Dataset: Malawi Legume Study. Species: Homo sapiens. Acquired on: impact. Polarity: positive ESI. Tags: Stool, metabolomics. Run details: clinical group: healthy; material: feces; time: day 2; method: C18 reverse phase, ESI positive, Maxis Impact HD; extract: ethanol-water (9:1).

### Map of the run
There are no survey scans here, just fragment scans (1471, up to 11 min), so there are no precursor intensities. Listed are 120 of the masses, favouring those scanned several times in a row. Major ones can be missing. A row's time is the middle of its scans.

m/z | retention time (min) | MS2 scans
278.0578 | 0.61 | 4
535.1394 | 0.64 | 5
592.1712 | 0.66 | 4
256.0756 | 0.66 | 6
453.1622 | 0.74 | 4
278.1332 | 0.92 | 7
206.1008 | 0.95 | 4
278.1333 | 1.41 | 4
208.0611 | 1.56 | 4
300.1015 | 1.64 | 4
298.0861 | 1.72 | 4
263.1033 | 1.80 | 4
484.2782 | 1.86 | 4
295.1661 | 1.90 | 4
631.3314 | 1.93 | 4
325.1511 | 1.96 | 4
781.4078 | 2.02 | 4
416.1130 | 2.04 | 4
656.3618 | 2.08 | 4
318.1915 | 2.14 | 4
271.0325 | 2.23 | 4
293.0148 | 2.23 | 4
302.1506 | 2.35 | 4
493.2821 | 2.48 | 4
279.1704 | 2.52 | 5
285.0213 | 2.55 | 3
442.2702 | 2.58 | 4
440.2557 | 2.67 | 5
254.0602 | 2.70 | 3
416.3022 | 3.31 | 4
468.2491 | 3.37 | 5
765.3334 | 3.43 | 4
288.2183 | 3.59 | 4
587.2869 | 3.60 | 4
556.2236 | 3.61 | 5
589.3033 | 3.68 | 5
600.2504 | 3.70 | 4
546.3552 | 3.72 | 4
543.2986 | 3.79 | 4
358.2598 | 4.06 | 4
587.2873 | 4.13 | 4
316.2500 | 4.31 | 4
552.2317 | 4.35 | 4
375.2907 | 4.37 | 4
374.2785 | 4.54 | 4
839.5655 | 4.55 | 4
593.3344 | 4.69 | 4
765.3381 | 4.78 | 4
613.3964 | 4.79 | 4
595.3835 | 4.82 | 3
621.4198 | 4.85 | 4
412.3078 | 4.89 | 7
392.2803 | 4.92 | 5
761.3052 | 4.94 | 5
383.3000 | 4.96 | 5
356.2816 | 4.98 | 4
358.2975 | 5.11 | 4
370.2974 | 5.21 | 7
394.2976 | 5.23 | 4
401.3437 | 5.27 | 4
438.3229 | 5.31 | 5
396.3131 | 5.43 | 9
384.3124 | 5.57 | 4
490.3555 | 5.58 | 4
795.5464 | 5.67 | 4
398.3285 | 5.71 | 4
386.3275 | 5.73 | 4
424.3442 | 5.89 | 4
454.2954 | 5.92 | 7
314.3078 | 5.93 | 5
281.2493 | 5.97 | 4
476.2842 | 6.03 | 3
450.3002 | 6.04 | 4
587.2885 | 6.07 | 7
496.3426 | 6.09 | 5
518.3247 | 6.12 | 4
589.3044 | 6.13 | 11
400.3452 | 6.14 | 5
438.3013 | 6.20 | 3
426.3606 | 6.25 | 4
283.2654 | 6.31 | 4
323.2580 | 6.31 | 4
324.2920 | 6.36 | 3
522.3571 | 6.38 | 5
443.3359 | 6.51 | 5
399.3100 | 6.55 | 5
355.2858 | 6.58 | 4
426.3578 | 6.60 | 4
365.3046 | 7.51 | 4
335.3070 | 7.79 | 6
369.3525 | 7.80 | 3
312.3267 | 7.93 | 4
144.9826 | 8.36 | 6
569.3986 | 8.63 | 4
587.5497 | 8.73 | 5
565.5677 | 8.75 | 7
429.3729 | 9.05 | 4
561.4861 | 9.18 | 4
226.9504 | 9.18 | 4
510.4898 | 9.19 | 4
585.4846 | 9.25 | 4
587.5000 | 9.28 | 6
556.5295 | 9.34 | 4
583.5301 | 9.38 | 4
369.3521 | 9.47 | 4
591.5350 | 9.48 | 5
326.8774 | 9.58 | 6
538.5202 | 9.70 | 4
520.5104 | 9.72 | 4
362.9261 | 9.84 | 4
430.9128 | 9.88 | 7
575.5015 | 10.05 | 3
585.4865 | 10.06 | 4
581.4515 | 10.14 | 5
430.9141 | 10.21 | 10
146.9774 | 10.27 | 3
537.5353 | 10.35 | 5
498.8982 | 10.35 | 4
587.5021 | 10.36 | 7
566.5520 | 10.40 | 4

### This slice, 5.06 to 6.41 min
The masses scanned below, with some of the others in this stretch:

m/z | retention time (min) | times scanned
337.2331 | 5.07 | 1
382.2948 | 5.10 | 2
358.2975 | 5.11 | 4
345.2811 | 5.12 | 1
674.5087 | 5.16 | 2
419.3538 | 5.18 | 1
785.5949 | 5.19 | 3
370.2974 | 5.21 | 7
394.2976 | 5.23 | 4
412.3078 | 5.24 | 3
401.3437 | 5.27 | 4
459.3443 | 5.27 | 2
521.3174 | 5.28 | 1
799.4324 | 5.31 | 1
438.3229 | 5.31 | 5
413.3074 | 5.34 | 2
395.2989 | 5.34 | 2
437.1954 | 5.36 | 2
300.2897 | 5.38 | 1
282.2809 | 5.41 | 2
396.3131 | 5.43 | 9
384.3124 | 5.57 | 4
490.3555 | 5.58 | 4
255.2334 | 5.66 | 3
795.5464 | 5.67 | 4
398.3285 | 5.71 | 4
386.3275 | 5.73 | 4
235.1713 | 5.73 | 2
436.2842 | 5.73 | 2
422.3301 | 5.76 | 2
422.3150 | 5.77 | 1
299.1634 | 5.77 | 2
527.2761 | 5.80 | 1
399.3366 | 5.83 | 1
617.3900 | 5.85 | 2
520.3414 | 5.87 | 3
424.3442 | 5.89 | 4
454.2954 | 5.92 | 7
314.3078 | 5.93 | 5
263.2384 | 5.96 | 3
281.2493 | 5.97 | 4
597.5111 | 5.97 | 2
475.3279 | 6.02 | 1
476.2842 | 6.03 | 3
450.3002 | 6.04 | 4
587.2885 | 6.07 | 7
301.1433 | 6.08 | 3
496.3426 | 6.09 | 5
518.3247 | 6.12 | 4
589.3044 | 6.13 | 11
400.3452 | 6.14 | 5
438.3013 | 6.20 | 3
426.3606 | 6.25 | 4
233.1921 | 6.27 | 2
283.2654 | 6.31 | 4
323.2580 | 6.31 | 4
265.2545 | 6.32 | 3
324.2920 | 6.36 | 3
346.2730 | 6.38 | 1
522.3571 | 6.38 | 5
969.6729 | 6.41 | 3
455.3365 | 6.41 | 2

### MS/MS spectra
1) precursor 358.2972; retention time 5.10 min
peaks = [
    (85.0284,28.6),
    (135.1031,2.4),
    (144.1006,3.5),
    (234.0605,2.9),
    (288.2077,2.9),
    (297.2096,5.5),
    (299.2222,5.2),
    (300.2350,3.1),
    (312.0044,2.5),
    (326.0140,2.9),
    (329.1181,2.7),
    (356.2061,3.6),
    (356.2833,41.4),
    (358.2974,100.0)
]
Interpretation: Fragments are those of a acylcarnitine. Mass fits CAR 13:0, C20H39NO4, as [M+H]+.
Peak assignments: 85.0284 C4H5O2+; 135.1031 C6H15O3+; 299.2222 C17H31O4+; 358.2974 C20H40NO4+ precursor

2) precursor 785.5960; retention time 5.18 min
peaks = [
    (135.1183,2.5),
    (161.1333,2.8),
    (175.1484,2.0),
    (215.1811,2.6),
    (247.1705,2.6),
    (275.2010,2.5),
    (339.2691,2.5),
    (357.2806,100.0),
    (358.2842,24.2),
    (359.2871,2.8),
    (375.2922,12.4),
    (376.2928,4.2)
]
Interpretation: The ion is C48H81O8+. Estimated probability 1.00.
Peak assignments: 357.2806 C24H37O2+; 375.2922 C24H39O3+

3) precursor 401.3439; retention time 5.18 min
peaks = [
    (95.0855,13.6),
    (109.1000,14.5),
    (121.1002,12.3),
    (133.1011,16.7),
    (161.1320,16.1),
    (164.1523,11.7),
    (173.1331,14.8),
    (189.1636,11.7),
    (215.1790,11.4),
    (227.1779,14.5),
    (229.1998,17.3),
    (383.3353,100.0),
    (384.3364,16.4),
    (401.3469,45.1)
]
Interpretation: The ion is C27H45O2+. Estimated probability 0.97.
Peak assignments: 95.0855 C7H11+; 109.1000 C8H13+; 121.1002 C9H13+; 133.1011 C10H13+; 161.1320 C12H17+; 173.1331 C13H17+; 189.1636 C14H21+; 215.1790 C16H23+; 227.1779 C17H23+; 383.3353 C27H43O+; 401.3469 C27H45O2+ precursor

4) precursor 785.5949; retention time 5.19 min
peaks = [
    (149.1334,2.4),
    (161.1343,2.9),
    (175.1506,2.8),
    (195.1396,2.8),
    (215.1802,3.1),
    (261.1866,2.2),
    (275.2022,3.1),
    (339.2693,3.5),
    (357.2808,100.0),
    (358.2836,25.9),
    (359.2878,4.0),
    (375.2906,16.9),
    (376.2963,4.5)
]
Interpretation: The ion is C48H81O8+. Estimated probability 1.00.
Peak assignments: 357.2808 C24H37O2+; 375.2906 C24H39O3+

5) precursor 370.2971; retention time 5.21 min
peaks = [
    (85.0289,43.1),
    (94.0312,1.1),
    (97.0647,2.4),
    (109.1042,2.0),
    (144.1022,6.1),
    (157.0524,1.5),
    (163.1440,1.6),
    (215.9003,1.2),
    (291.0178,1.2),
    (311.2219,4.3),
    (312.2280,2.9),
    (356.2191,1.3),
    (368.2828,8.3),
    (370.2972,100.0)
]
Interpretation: Level 3: CAR 14:1 | C21H39NO4 | [M+H]+.
Peak assignments: 85.0289 C4H5O2+; 97.0647 C6H9O+; 144.1022 C7H14NO2+; 311.2219 C18H31O4+; 370.2972 C21H40NO4+ precursor

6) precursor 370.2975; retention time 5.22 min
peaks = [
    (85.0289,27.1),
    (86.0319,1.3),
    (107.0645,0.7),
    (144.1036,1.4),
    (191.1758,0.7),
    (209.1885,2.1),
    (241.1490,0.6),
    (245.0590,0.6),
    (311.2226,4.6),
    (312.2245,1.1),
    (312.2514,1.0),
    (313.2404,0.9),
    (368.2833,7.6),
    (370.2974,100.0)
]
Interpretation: Fragments are those of a acylcarnitine. Mass fits CAR 14:1, C21H39NO4, as [M+H]+.
Peak assignments: 85.0289 C4H5O2+; 144.1036 C7H14NO2+; 209.1885 C14H25O+; 311.2226 C18H31O4+; 370.2974 C21H40NO4+ precursor

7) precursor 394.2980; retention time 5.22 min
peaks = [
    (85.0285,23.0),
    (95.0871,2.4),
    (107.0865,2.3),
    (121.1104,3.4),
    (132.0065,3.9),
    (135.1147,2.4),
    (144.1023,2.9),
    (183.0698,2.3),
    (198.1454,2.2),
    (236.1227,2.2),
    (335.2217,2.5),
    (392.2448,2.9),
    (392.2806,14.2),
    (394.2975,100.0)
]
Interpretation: CAR 16:3, C23H39NO4, [M+H]+; acylcarnitine by its class-specific fragments.
Peak assignments: 85.0285 C4H5O2+; 95.0871 C7H11+; 107.0865 C8H11+; 144.1023 C7H14NO2+; 335.2217 C20H31O4+; 394.2975 C23H40NO4+ precursor

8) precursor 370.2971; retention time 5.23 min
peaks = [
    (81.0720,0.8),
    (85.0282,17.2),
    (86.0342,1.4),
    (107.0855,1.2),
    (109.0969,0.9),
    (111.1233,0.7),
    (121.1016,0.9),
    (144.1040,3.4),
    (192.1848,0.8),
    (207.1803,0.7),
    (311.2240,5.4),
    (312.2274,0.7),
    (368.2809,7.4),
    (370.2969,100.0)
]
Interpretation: CAR 14:1, C21H39NO4, [M+H]+; acylcarnitine by its class-specific fragments.
Peak assignments: 85.0282 C4H5O2+; 107.0855 C8H11+; 121.1016 C9H13+; 144.1040 C7H14NO2+; 311.2240 C18H31O4+; 370.2969 C21H40NO4+ precursor

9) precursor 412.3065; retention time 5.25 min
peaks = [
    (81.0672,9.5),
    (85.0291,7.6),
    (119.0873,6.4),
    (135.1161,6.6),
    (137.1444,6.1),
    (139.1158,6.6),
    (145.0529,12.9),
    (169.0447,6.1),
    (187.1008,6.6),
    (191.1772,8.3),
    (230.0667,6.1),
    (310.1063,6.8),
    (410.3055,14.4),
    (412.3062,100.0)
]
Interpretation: Level 3: CAR 16:2;O | C23H41NO5 | [M+H]+. Only the carbons, unsaturation and extra oxygens of the chain are known.
Peak assignments: 85.0291 C4H5O2+; 119.0873 C9H11+; 135.1161 C10H15+; 412.3062 C23H42NO5+ precursor

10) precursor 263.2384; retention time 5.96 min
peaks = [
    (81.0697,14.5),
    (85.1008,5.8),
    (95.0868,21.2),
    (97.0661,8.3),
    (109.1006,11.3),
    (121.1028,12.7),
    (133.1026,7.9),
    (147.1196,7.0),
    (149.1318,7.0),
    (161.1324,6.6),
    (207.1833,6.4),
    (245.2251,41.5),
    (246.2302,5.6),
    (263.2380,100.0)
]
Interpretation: The ion is C18H31O+. Estimated probability 1.00.
Peak assignments: 81.0697 C6H9+; 85.1008 C6H13+; 95.0868 C7H11+; 97.0661 C6H9O+; 109.1006 C8H13+; 121.1028 C9H13+; 133.1026 C10H13+; 149.1318 C11H17+; 161.1324 C12H17+; 245.2251 C18H29+; 263.2380 C18H31O+ precursor

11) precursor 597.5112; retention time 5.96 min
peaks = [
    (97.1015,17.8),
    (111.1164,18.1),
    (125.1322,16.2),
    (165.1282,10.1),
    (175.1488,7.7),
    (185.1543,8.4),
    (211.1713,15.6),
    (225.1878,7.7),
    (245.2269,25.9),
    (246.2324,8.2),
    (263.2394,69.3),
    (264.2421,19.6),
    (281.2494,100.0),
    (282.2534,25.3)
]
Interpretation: The ion is C36H69O6+. Estimated probability 0.99. Class: Fatty Acyls.
Peak assignments: 97.1015 C7H13+; 111.1164 C8H15+; 125.1322 C9H17+; 165.1282 C11H17O+; 175.1488 C13H19+; 185.1543 C11H21O2+; 211.1713 C13H23O2+; 225.1878 C14H25O2+; 245.2269 C18H29+; 263.2394 C18H31O+; 281.2494 C18H33O2+

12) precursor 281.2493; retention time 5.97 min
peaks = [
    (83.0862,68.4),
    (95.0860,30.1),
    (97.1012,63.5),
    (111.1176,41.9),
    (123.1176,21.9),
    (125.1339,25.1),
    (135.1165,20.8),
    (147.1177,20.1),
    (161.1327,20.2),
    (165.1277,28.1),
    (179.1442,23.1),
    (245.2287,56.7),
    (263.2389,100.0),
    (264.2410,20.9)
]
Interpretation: The ion is C18H33O2+. Estimated probability 1.00.
Peak assignments: 83.0862 C6H11+; 95.0860 C7H11+; 97.1012 C7H13+; 111.1176 C8H15+; 123.1176 C9H15+; 125.1339 C9H17+; 135.1165 C10H15+; 147.1177 C11H15+; 165.1277 C11H17O+; 179.1442 C12H19O+; 245.2287 C18H29+; 263.2389 C18H31O+

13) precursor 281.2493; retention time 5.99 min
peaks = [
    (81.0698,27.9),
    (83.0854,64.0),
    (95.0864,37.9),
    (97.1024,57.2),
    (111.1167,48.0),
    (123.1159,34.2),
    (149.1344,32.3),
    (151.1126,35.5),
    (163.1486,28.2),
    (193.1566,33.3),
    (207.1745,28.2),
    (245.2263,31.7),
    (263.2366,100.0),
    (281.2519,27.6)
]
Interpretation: The ion is C18H33O2+. Estimated probability 1.00.
Peak assignments: 81.0698 C6H9+; 83.0854 C6H11+; 95.0864 C7H11+; 97.1024 C7H13+; 111.1167 C8H15+; 123.1159 C9H15+; 149.1344 C11H17+; 151.1126 C10H15O+; 163.1486 C12H19+; 207.1745 C14H23O+; 245.2263 C18H29+; 263.2366 C18H31O+; 281.2519 C18H33O2+ precursor

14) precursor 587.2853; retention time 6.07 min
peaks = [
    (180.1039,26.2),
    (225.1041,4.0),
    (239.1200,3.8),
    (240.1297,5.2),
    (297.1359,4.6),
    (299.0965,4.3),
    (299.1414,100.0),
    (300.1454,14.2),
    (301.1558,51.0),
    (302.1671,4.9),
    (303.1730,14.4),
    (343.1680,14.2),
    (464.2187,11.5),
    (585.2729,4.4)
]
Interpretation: C33H39N4O6+; most likely C33H38N4O6 as [M+H]+. No structure assigned. Estimated probability 0.93.
Peak assignments: 180.1039 C10H14NO2+; 301.1558 C17H21N2O3+; 302.1671 C20H20N3+

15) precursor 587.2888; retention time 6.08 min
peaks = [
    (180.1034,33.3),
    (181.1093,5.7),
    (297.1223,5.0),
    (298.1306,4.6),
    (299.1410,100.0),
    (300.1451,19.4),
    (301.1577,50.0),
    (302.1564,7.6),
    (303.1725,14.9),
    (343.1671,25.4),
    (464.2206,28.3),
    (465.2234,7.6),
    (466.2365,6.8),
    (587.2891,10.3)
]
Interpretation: C33H39N4O6+; most likely C33H38N4O6 as [M+H]+. No structure assigned. Estimated probability 0.94. Class: Tetrapyrroles and derivatives.
Peak assignments: 180.1034 C10H14NO2+; 298.1306 C14H20NO6+; 302.1564 C21H20NO+; 587.2891 C33H39N4O6+ precursor
Possible structures for C33H38N4O6 [M+H]+ (probability): C=CC1=C(C)C(=Cc2[nH]c(Cc3[nH]c(CC4NC(=O)C(C)=C4C=C)c(C)c3CCC(=O)O)c(CCC(=O)O)c2C)NC1=O 0.44; not listed 0.56

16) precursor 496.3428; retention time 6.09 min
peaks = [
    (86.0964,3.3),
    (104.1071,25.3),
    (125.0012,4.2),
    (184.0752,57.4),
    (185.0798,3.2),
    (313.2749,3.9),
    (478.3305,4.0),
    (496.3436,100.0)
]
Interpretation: LPC 16:0, C24H50NO7P, [M+H]+; lysophosphatidylcholine by its class-specific fragments.
Peak assignments: 86.0964 C5H12N+; 104.1071 C5H14NO+; 125.0012 C2H6O4P+; 313.2749 C19H37O3+; 478.3305 C24H49NO6P+; 496.3436 C24H51NO7P+ precursor

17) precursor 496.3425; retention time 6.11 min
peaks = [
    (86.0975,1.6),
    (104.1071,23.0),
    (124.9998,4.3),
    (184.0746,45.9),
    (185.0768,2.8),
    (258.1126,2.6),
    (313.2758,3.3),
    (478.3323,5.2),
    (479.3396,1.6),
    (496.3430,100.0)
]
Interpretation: LPC 16:0, C24H50NO7P, [M+H]+; lysophosphatidylcholine by its class-specific fragments.
Peak assignments: 104.1071 C5H14NO+; 124.9998 C2H6O4P+; 313.2758 C19H37O3+; 478.3323 C24H49NO6P+; 496.3430 C24H51NO7P+ precursor

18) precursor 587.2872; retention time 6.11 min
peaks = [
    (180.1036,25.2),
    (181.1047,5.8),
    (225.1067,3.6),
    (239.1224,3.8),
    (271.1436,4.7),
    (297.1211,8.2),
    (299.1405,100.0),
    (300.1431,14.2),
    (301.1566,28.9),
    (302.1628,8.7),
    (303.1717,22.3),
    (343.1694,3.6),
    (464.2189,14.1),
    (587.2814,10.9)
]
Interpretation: C33H39N4O6+; most likely C33H38N4O6 as [M+H]+. No structure assigned. Estimated probability 0.95.
Peak assignments: 180.1036 C10H14NO2+; 297.1211 C12H17N4O5+; 299.1405 C17H19N2O3+; 303.1717 C17H23N2O3+
Possible structures for C33H38N4O6 [M+H]+ (probability): C=CC1=C(C)C(=Cc2[nH]c(Cc3[nH]c(CC4NC(=O)C(C)=C4C=C)c(C)c3CCC(=O)O)c(CCC(=O)O)c2C)NC1=O 0.44; not listed 0.56

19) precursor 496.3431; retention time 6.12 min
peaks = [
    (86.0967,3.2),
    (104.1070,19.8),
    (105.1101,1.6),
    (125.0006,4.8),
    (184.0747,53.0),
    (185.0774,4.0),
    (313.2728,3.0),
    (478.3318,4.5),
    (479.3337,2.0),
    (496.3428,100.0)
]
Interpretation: Lipid: LPC 16:0 (C24H50NO7P, [M+H]+).
Peak assignments: 86.0967 C5H12N+; 104.1070 C5H14NO+; 125.0006 C2H6O4P+; 313.2728 C19H37O3+; 478.3318 C24H49NO6P+; 496.3428 C24H51NO7P+ precursor

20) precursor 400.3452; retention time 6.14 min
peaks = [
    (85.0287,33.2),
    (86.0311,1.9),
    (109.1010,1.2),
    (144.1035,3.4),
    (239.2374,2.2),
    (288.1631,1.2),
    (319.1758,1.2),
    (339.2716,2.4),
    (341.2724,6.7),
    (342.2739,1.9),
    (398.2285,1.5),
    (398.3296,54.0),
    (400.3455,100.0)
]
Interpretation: acylcarnitine; CAR 16:0; C23H45NO4; [M+H]+.
Peak assignments: 85.0287 C4H5O2+; 144.1035 C7H14NO2+; 341.2724 C20H37O4+; 400.3455 C23H46NO4+ precursor

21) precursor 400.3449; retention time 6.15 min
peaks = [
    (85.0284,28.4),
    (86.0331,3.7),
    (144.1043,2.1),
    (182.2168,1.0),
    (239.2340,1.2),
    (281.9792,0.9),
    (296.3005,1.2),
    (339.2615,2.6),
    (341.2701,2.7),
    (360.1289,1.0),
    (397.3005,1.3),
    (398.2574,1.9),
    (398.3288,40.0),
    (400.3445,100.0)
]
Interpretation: CAR 16:0, C23H45NO4, [M+H]+; acylcarnitine by its class-specific fragments.
Peak assignments: 85.0284 C4H5O2+; 341.2701 C20H37O4+; 400.3445 C23H46NO4+ precursor

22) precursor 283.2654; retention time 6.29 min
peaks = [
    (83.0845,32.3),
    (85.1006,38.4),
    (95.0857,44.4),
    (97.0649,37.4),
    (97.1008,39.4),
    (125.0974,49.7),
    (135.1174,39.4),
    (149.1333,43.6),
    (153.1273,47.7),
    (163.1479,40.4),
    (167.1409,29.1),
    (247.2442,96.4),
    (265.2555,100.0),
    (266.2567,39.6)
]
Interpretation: The ion is C18H35O2+. Estimated probability 1.00.
Peak assignments: 83.0845 C6H11+; 85.1006 C6H13+; 95.0857 C7H11+; 97.0649 C6H9O+; 97.1008 C7H13+; 125.0974 C8H13O+; 135.1174 C10H15+; 149.1333 C11H17+; 153.1273 C10H17O+; 247.2442 C18H31+; 265.2555 C18H33O+

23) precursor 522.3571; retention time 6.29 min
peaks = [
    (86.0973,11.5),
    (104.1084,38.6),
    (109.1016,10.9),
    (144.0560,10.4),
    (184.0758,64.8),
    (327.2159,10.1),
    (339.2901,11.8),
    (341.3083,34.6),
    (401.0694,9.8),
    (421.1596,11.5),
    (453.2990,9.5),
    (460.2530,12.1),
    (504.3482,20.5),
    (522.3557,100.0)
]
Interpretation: lysophosphatidylcholine; LPC 18:1; C26H52NO7P; [M+H]+.
Peak assignments: 86.0973 C5H12N+; 104.1084 C5H14NO+; 109.1016 C8H13+; 339.2901 C21H39O3+; 341.3083 C21H41O3+; 453.2990 C22H46O7P+; 504.3482 C26H51NO6P+

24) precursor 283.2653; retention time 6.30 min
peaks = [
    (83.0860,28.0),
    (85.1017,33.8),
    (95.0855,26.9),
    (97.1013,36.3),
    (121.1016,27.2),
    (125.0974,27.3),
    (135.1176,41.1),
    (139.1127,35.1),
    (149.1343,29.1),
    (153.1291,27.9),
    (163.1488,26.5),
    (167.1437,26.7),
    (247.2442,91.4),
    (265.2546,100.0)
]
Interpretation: The ion is C18H35O2+. Estimated probability 1.00.
Peak assignments: 83.0860 C6H11+; 85.1017 C6H13+; 95.0855 C7H11+; 97.1013 C7H13+; 121.1016 C9H13+; 125.0974 C8H13O+; 135.1176 C10H15+; 139.1127 C9H15O+; 149.1343 C11H17+; 153.1291 C10H17O+; 167.1437 C11H19O+; 247.2442 C18H31+; 265.2546 C18H33O+

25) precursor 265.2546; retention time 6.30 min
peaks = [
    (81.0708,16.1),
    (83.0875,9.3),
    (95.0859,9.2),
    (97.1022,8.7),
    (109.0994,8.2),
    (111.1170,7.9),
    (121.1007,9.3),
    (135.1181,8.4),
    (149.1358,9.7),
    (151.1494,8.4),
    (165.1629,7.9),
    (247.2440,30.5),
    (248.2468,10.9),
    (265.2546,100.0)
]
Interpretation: The ion is C18H33O+. Estimated probability 1.00.
Peak assignments: 81.0708 C6H9+; 83.0875 C6H11+; 95.0859 C7H11+; 97.1022 C7H13+; 111.1170 C8H15+; 121.1007 C9H13+; 135.1181 C10H15+; 151.1494 C11H19+; 165.1629 C12H21+; 247.2440 C18H31+; 265.2546 C18H33O+ precursor

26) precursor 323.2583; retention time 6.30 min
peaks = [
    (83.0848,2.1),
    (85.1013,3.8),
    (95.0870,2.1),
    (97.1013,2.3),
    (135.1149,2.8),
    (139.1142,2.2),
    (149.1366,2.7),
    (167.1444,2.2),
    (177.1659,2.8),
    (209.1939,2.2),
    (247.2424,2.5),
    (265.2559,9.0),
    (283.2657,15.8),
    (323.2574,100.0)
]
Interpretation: The ion is C20H35O3+. Estimated probability 0.93.
Peak assignments: 83.0848 C6H11+; 85.1013 C6H13+; 95.0870 C7H11+; 97.1013 C7H13+; 167.1444 C11H19O+; 177.1659 C13H21+; 247.2424 C18H31+; 265.2559 C18H33O+; 323.2574 C20H35O3+ precursor

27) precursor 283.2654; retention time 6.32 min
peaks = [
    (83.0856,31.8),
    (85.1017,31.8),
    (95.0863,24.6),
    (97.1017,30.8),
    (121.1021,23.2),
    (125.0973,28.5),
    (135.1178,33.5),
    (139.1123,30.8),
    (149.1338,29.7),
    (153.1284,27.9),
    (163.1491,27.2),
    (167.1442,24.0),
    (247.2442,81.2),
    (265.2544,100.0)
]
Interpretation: The ion is C18H35O2+. Estimated probability 1.00.
Peak assignments: 83.0856 C6H11+; 85.1017 C6H13+; 95.0863 C7H11+; 97.1017 C7H13+; 121.1021 C9H13+; 125.0973 C8H13O+; 135.1178 C10H15+; 139.1123 C9H15O+; 149.1338 C11H17+; 153.1284 C10H17O+; 167.1442 C11H19O+; 247.2442 C18H31+; 265.2544 C18H33O+

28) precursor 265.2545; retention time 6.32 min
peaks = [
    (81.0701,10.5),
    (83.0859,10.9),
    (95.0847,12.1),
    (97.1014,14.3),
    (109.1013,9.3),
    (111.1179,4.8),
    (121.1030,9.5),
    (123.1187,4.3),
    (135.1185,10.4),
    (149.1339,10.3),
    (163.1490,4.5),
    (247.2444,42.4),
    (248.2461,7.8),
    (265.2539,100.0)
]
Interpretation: The ion is C18H33O+. Estimated probability 1.00.
Peak assignments: 81.0701 C6H9+; 83.0859 C6H11+; 95.0847 C7H11+; 97.1014 C7H13+; 109.1013 C8H13+; 111.1179 C8H15+; 121.1030 C9H13+; 123.1187 C9H15+; 135.1185 C10H15+; 149.1339 C11H17+; 163.1490 C12H19+; 247.2444 C18H31+; 265.2539 C18H33O+ precursor

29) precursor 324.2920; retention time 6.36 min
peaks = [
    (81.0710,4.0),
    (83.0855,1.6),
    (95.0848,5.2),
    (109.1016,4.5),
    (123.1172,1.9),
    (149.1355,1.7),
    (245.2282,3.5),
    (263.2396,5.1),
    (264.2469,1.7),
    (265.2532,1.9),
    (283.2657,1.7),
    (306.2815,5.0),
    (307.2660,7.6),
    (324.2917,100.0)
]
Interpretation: Best ion formula, uncertain: C20H38NO2+. Estimated probability 0.80.
Peak assignments: 81.0710 C6H9+; 83.0855 C6H11+; 95.0848 C7H11+; 109.1016 C8H13+; 123.1172 C9H15+; 245.2282 C18H29+; 263.2396 C18H31O+; 265.2532 C18H33O+; 283.2657 C18H35O2+; 306.2815 C20H36NO+; 307.2660 C20H35O2+; 324.2917 C20H38NO2+ precursor

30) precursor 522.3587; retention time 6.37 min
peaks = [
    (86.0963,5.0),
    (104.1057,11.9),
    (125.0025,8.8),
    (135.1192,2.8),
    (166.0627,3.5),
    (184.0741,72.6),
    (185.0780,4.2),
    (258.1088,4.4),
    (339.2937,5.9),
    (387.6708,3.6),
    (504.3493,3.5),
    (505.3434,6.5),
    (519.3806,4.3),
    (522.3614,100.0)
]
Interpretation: Tentative: LPC 18:1 (C26H52NO7P, [M+H]+).
Peak assignments: 86.0963 C5H12N+; 104.1057 C5H14NO+; 166.0627 C5H13NO3P+; 184.0741 C5H15NO4P+; 258.1088 C8H21NO6P+; 504.3493 C26H51NO6P+; 522.3614 C26H53NO7P+ precursor

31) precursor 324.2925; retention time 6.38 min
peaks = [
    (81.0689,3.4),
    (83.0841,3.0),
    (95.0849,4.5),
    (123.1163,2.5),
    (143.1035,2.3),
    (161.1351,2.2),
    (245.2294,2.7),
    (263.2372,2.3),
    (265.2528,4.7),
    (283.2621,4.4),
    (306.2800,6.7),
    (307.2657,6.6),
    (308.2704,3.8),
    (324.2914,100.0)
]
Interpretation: The ion is C20H38NO2+. Estimated probability 1.00.
Peak assignments: 81.0689 C6H9+; 83.0841 C6H11+; 95.0849 C7H11+; 123.1163 C9H15+; 245.2294 C18H29+; 263.2372 C18H31O+; 265.2528 C18H33O+; 283.2621 C18H35O2+; 306.2800 C20H36NO+; 307.2657 C20H35O2+; 324.2914 C20H38NO2+ precursor

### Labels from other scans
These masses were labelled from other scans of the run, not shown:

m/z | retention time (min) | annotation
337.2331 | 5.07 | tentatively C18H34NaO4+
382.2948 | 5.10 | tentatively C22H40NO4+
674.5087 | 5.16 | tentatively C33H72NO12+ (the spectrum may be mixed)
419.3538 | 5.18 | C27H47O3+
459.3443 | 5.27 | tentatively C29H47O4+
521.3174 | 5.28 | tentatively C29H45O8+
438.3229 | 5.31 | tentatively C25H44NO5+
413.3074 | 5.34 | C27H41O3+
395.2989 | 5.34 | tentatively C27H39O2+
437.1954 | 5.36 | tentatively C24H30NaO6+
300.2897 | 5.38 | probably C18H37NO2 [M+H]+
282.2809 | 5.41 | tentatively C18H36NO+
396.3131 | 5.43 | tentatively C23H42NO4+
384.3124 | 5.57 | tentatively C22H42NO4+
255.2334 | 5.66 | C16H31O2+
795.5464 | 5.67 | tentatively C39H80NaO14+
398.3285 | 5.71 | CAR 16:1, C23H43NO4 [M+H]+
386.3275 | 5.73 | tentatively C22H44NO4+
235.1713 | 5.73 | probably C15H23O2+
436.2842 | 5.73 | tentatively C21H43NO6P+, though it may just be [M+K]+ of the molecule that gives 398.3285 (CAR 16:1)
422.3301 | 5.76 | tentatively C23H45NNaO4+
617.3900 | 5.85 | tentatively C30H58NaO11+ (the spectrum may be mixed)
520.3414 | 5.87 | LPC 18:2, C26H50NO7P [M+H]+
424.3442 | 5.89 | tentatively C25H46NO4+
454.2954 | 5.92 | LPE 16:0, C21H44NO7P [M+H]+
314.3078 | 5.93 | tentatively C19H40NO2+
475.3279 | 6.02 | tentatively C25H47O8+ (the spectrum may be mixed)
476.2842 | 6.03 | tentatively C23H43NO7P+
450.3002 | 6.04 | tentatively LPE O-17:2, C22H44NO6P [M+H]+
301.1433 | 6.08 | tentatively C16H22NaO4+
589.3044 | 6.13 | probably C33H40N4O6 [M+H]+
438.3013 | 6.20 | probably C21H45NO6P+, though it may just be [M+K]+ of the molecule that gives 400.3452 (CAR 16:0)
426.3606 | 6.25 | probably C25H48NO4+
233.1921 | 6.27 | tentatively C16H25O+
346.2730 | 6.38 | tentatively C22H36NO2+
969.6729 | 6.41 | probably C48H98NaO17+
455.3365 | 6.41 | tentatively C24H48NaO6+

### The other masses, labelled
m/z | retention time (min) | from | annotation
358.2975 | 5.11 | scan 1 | CAR 13:0, C20H39NO4 [M+H]+
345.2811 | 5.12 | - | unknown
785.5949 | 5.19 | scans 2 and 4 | C48H81O8+
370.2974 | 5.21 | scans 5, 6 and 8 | CAR 14:1, C21H39NO4 [M+H]+
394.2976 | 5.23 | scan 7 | CAR 16:3, C23H39NO4 [M+H]+
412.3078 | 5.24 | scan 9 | CAR 16:2;O, C23H41NO5 [M+H]+
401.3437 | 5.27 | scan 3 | C27H45O2+
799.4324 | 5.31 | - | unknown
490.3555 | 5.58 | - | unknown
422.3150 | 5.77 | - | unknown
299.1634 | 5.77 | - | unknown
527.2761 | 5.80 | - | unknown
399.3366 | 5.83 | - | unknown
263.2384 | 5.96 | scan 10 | C18H31O+
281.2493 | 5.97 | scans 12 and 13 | C18H33O2+
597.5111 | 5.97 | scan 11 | C36H69O6+
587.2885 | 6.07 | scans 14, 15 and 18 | probably C33H38N4O6 [M+H]+
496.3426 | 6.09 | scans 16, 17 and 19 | LPC 16:0, C24H50NO7P [M+H]+
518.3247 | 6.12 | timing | probably [M+Na]+ of the molecule that gives 496.3426 (LPC 16:0)
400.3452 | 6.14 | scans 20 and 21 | CAR 16:0, C23H45NO4 [M+H]+
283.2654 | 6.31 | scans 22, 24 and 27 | C18H35O2+
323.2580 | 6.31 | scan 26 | C20H35O3+
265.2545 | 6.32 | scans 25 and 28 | C18H33O+
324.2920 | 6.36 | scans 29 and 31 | tentatively C20H38NO2+
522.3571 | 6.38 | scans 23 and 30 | LPC 18:1, C26H52NO7P [M+H]+

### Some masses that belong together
- At 6.09 min, 2 masses probably come from one molecule, LPC 16:0 (C24H50NO7P): 496.3426 [M+H]+ and 518.3247 [M+Na]+.